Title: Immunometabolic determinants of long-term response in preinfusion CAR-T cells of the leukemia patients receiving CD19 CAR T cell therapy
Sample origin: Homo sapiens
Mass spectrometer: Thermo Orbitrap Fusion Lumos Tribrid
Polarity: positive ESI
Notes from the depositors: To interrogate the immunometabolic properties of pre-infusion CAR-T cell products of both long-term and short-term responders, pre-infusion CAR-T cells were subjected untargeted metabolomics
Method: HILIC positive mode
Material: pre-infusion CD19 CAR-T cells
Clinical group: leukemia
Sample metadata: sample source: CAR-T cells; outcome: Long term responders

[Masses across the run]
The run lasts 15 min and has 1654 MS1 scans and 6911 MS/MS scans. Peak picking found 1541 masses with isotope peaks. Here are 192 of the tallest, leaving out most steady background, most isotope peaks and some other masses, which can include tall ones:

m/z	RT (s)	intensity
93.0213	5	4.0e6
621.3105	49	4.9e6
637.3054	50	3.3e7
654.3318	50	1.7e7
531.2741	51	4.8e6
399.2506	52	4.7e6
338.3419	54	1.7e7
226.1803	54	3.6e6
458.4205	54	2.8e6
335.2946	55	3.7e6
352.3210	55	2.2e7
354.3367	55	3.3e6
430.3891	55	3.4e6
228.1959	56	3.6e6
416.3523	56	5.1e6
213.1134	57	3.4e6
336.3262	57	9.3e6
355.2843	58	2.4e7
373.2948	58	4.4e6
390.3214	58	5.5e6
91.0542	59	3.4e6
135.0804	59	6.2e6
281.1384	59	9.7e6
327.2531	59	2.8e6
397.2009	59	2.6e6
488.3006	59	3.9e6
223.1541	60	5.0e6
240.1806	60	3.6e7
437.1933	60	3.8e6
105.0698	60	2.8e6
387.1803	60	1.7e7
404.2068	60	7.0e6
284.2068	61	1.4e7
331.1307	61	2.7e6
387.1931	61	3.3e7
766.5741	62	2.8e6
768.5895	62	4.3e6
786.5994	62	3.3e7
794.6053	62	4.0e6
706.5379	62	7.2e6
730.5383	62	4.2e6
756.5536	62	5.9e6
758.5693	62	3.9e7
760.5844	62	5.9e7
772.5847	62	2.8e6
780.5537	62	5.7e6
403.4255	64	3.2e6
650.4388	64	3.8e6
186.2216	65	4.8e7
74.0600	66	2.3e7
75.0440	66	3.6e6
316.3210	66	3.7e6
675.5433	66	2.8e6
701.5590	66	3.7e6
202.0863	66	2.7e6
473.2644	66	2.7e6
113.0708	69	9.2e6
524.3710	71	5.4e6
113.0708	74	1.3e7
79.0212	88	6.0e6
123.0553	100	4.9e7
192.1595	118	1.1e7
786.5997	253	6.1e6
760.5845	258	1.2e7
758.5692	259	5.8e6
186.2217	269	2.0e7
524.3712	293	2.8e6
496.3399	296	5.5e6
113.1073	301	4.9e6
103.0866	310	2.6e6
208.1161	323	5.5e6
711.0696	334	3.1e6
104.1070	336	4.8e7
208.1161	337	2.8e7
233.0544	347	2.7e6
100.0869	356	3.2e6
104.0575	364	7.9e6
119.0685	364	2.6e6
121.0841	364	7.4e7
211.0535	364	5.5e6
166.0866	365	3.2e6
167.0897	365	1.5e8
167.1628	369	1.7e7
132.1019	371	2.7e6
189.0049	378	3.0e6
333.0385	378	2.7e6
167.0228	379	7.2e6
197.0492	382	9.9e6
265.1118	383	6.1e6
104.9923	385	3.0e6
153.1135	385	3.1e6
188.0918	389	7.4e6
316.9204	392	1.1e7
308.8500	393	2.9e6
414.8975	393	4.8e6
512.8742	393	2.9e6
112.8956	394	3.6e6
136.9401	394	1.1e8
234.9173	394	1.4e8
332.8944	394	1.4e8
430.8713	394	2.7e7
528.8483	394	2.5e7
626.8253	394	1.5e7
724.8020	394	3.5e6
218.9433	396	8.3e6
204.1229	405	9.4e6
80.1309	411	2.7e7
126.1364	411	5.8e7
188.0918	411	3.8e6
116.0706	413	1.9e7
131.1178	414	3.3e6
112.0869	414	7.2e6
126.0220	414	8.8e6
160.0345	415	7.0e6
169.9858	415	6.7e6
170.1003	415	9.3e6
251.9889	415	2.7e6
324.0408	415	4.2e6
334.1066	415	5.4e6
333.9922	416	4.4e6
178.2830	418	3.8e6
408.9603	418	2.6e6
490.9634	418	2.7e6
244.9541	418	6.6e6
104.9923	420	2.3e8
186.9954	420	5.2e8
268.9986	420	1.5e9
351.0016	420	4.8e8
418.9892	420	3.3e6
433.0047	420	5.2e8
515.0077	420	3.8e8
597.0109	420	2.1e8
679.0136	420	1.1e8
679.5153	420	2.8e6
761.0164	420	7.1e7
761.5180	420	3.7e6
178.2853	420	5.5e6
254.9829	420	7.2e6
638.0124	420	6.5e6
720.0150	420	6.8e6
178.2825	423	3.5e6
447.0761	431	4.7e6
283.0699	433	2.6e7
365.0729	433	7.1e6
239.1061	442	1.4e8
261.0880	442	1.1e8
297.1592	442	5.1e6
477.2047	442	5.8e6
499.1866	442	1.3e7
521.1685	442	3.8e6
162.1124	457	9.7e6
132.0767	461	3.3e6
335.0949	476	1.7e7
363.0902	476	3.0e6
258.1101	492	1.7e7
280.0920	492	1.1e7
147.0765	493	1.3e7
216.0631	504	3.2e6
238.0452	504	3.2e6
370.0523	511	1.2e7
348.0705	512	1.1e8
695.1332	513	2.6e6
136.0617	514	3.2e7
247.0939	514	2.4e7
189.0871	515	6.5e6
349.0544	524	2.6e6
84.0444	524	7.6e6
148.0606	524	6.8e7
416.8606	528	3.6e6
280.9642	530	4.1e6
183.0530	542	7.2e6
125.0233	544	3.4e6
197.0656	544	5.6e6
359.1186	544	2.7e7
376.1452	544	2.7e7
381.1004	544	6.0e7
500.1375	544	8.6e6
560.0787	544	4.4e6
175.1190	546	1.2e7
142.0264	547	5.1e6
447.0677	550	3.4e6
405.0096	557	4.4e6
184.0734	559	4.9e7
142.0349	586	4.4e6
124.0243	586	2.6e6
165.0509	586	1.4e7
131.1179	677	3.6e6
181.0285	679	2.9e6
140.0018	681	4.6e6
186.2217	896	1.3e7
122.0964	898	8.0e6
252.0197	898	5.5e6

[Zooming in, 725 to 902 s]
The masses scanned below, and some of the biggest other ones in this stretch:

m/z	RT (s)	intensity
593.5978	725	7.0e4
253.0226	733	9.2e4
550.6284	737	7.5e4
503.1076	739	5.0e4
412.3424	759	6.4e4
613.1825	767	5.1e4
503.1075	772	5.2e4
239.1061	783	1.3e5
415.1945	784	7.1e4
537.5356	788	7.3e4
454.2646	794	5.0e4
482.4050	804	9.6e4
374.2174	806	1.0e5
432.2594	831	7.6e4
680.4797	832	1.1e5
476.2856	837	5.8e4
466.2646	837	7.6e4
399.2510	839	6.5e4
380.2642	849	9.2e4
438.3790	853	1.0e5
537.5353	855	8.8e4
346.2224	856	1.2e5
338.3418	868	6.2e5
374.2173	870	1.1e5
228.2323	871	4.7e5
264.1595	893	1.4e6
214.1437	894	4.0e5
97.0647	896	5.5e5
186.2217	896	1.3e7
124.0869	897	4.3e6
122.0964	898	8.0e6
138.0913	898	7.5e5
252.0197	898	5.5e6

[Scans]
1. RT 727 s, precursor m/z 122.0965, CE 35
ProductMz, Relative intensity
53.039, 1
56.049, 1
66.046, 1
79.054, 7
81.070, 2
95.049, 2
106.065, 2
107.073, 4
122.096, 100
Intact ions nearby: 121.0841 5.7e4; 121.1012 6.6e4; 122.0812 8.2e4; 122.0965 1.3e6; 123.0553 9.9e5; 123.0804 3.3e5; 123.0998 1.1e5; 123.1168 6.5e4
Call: Ion formula C8H12N+; adduct and structure open. Estimated probability 1.00. Likely class: Pyridines and derivatives.
Annotated peaks:
53.039: C4H5+
56.049: C3H6N+
79.054: C6H7+
81.070: C6H9+
106.065: C7H8N+
107.073: C7H9N+•
122.096: C8H12N+ (precursor)

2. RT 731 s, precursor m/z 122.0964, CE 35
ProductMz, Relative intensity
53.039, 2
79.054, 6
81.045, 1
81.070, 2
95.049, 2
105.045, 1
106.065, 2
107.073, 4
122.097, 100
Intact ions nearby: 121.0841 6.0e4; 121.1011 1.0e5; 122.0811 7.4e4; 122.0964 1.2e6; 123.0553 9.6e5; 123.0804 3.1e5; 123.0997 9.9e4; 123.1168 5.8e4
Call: Ion formula C8H12N+; adduct and structure open. Estimated probability 1.00. Likely class: Pyridines and derivatives.
Annotated peaks:
53.039: C4H5+
79.054: C6H7+
81.070: C6H9+
106.065: C7H8N+
107.073: C7H9N+•
122.097: C8H12N+ (precursor)

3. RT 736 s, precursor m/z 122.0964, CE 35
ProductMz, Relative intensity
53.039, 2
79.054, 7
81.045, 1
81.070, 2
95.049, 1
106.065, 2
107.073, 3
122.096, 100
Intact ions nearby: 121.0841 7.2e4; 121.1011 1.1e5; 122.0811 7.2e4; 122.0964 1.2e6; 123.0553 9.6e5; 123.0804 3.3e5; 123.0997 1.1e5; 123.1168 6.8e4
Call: Ion formula C8H12N+; adduct and structure open. Estimated probability 1.00. Likely class: Pyridines and derivatives.
Annotated peaks:
53.039: C4H5+
79.054: C6H7+
81.070: C6H9+
106.065: C7H8N+
107.073: C7H9N+•
122.096: C8H12N+ (precursor)

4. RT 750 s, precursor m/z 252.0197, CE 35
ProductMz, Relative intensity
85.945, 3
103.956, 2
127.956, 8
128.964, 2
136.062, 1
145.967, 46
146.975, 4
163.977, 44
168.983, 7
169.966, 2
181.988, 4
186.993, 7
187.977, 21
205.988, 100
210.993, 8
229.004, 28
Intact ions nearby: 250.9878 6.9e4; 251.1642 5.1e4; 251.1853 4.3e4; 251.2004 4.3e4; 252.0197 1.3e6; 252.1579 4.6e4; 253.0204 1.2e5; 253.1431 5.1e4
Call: Likely inorganic or metal-containing ion. Estimated probability 0.80.

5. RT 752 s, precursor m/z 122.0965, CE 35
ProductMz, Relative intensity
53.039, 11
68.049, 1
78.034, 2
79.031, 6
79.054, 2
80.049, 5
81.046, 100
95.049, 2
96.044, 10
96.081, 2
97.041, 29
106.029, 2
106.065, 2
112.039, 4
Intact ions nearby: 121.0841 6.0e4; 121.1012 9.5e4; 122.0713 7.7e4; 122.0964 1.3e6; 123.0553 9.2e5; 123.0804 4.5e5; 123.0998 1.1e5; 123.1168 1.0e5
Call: Ion formula C8H12N+; adduct and structure open. A better scan would help confirm this. Much of the strong signal is not assigned to this ion.

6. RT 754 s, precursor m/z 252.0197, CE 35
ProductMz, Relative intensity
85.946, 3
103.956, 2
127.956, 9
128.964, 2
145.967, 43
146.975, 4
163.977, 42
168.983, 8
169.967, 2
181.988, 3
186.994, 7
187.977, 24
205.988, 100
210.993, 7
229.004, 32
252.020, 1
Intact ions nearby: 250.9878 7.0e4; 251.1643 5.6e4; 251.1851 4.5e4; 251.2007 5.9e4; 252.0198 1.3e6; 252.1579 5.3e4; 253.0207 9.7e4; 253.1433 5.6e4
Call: Likely inorganic or metal-containing ion. Estimated probability 0.80.

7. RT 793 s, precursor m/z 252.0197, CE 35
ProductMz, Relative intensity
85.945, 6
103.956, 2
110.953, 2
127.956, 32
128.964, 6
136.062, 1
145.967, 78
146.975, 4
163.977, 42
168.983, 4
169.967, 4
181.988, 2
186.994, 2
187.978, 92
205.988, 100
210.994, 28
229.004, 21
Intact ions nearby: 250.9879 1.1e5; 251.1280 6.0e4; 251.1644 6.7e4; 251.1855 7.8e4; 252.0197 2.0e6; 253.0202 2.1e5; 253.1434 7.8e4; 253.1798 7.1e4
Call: Likely inorganic or metal-containing ion. Estimated probability 0.80.

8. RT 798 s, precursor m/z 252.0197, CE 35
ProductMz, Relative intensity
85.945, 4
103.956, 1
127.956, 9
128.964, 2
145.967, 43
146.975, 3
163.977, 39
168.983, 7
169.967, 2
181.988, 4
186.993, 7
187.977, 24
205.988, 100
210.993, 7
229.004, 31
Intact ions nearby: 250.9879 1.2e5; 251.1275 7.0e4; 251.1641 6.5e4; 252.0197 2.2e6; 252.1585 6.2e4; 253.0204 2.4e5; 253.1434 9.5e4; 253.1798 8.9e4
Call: Likely inorganic or metal-containing ion. Estimated probability 0.80.

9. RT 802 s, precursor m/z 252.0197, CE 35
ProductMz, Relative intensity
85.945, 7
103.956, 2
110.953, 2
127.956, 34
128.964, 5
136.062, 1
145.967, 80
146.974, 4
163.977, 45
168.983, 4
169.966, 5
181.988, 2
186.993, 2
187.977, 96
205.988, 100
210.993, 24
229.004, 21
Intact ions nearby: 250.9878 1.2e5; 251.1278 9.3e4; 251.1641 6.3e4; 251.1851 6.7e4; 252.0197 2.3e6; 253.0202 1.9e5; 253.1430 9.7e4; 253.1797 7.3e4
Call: Likely inorganic or metal-containing ion. Estimated probability 0.80.

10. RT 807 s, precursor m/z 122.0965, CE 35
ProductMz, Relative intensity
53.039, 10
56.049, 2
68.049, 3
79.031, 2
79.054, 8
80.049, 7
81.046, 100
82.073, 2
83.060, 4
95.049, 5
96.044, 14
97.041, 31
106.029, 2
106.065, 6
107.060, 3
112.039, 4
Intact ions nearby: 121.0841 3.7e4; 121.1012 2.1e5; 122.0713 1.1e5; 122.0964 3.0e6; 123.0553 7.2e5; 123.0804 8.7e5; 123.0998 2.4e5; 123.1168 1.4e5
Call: Ion formula C8H12N+; adduct and structure open. A better scan would help confirm this. Much of the strong signal is not assigned to this ion.

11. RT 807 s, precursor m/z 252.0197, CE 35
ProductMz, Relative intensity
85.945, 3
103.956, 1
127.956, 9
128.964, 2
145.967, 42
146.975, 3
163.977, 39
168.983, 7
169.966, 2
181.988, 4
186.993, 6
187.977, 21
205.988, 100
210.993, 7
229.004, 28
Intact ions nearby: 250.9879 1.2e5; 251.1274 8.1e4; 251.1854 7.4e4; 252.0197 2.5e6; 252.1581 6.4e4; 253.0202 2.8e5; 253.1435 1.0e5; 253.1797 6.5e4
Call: Likely inorganic or metal-containing ion. Estimated probability 0.80.

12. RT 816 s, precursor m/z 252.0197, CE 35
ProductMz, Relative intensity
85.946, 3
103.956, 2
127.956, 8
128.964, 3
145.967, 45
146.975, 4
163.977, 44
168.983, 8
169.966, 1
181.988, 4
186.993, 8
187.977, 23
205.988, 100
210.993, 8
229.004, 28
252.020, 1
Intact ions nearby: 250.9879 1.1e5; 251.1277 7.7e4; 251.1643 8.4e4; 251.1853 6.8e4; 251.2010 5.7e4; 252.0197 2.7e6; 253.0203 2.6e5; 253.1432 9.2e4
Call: Likely inorganic or metal-containing ion. Estimated probability 0.80.

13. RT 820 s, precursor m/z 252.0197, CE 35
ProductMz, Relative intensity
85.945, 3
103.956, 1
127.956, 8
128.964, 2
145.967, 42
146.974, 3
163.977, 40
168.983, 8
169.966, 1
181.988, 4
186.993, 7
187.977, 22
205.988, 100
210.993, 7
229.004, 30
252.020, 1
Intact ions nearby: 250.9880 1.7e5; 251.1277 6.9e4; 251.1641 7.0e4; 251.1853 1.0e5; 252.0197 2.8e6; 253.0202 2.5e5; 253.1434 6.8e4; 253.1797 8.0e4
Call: Likely inorganic or metal-containing ion. Estimated probability 0.80.

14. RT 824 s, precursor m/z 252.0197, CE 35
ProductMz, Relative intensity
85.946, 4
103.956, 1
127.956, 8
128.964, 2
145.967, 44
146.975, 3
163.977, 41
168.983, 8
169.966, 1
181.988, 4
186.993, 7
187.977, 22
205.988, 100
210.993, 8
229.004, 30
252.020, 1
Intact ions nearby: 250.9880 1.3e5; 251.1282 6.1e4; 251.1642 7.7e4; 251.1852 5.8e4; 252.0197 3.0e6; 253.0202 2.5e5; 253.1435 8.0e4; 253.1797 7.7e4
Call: Likely inorganic or metal-containing ion. Estimated probability 0.80.

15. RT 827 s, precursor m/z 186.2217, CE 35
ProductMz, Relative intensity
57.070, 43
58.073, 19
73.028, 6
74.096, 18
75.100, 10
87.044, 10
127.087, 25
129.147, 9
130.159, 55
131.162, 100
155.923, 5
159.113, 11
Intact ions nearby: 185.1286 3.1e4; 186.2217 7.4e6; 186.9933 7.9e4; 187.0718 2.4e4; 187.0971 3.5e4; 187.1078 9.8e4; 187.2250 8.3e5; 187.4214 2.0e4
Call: Ion formula C12H28N+; adduct and structure open. Much of the strong signal is not assigned to this ion.

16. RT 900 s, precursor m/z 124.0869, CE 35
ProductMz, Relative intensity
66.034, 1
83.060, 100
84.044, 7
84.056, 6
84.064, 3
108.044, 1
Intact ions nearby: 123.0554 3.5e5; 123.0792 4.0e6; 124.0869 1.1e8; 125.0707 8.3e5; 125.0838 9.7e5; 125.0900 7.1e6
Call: Ion formula C6H10N3+; adduct and structure open. Estimated probability 1.00.
Annotated peaks:
83.060: C4H7N2+
84.056: C3H6N3+

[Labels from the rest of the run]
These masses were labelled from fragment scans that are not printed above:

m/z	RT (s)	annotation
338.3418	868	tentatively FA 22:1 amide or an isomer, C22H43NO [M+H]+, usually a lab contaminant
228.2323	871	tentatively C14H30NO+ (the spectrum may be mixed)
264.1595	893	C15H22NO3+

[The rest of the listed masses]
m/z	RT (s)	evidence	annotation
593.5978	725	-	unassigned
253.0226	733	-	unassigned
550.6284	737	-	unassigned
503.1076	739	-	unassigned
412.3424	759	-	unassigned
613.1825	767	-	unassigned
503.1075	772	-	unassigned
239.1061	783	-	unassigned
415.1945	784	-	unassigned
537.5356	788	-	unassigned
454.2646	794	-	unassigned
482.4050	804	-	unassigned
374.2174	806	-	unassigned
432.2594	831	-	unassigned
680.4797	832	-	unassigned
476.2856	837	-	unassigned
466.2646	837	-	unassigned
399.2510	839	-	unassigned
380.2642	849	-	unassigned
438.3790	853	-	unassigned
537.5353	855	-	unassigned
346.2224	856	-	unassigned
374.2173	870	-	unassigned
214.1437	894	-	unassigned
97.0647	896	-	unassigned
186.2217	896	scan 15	probably C12H28N+ (the spectrum may be mixed)
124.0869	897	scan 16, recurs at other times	C6H10N3+ (perhaps background, or a peak's tail)
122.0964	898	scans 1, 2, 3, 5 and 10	C8H12N+
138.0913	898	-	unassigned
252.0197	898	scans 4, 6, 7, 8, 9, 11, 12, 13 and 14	probably an inorganic or metal-containing ion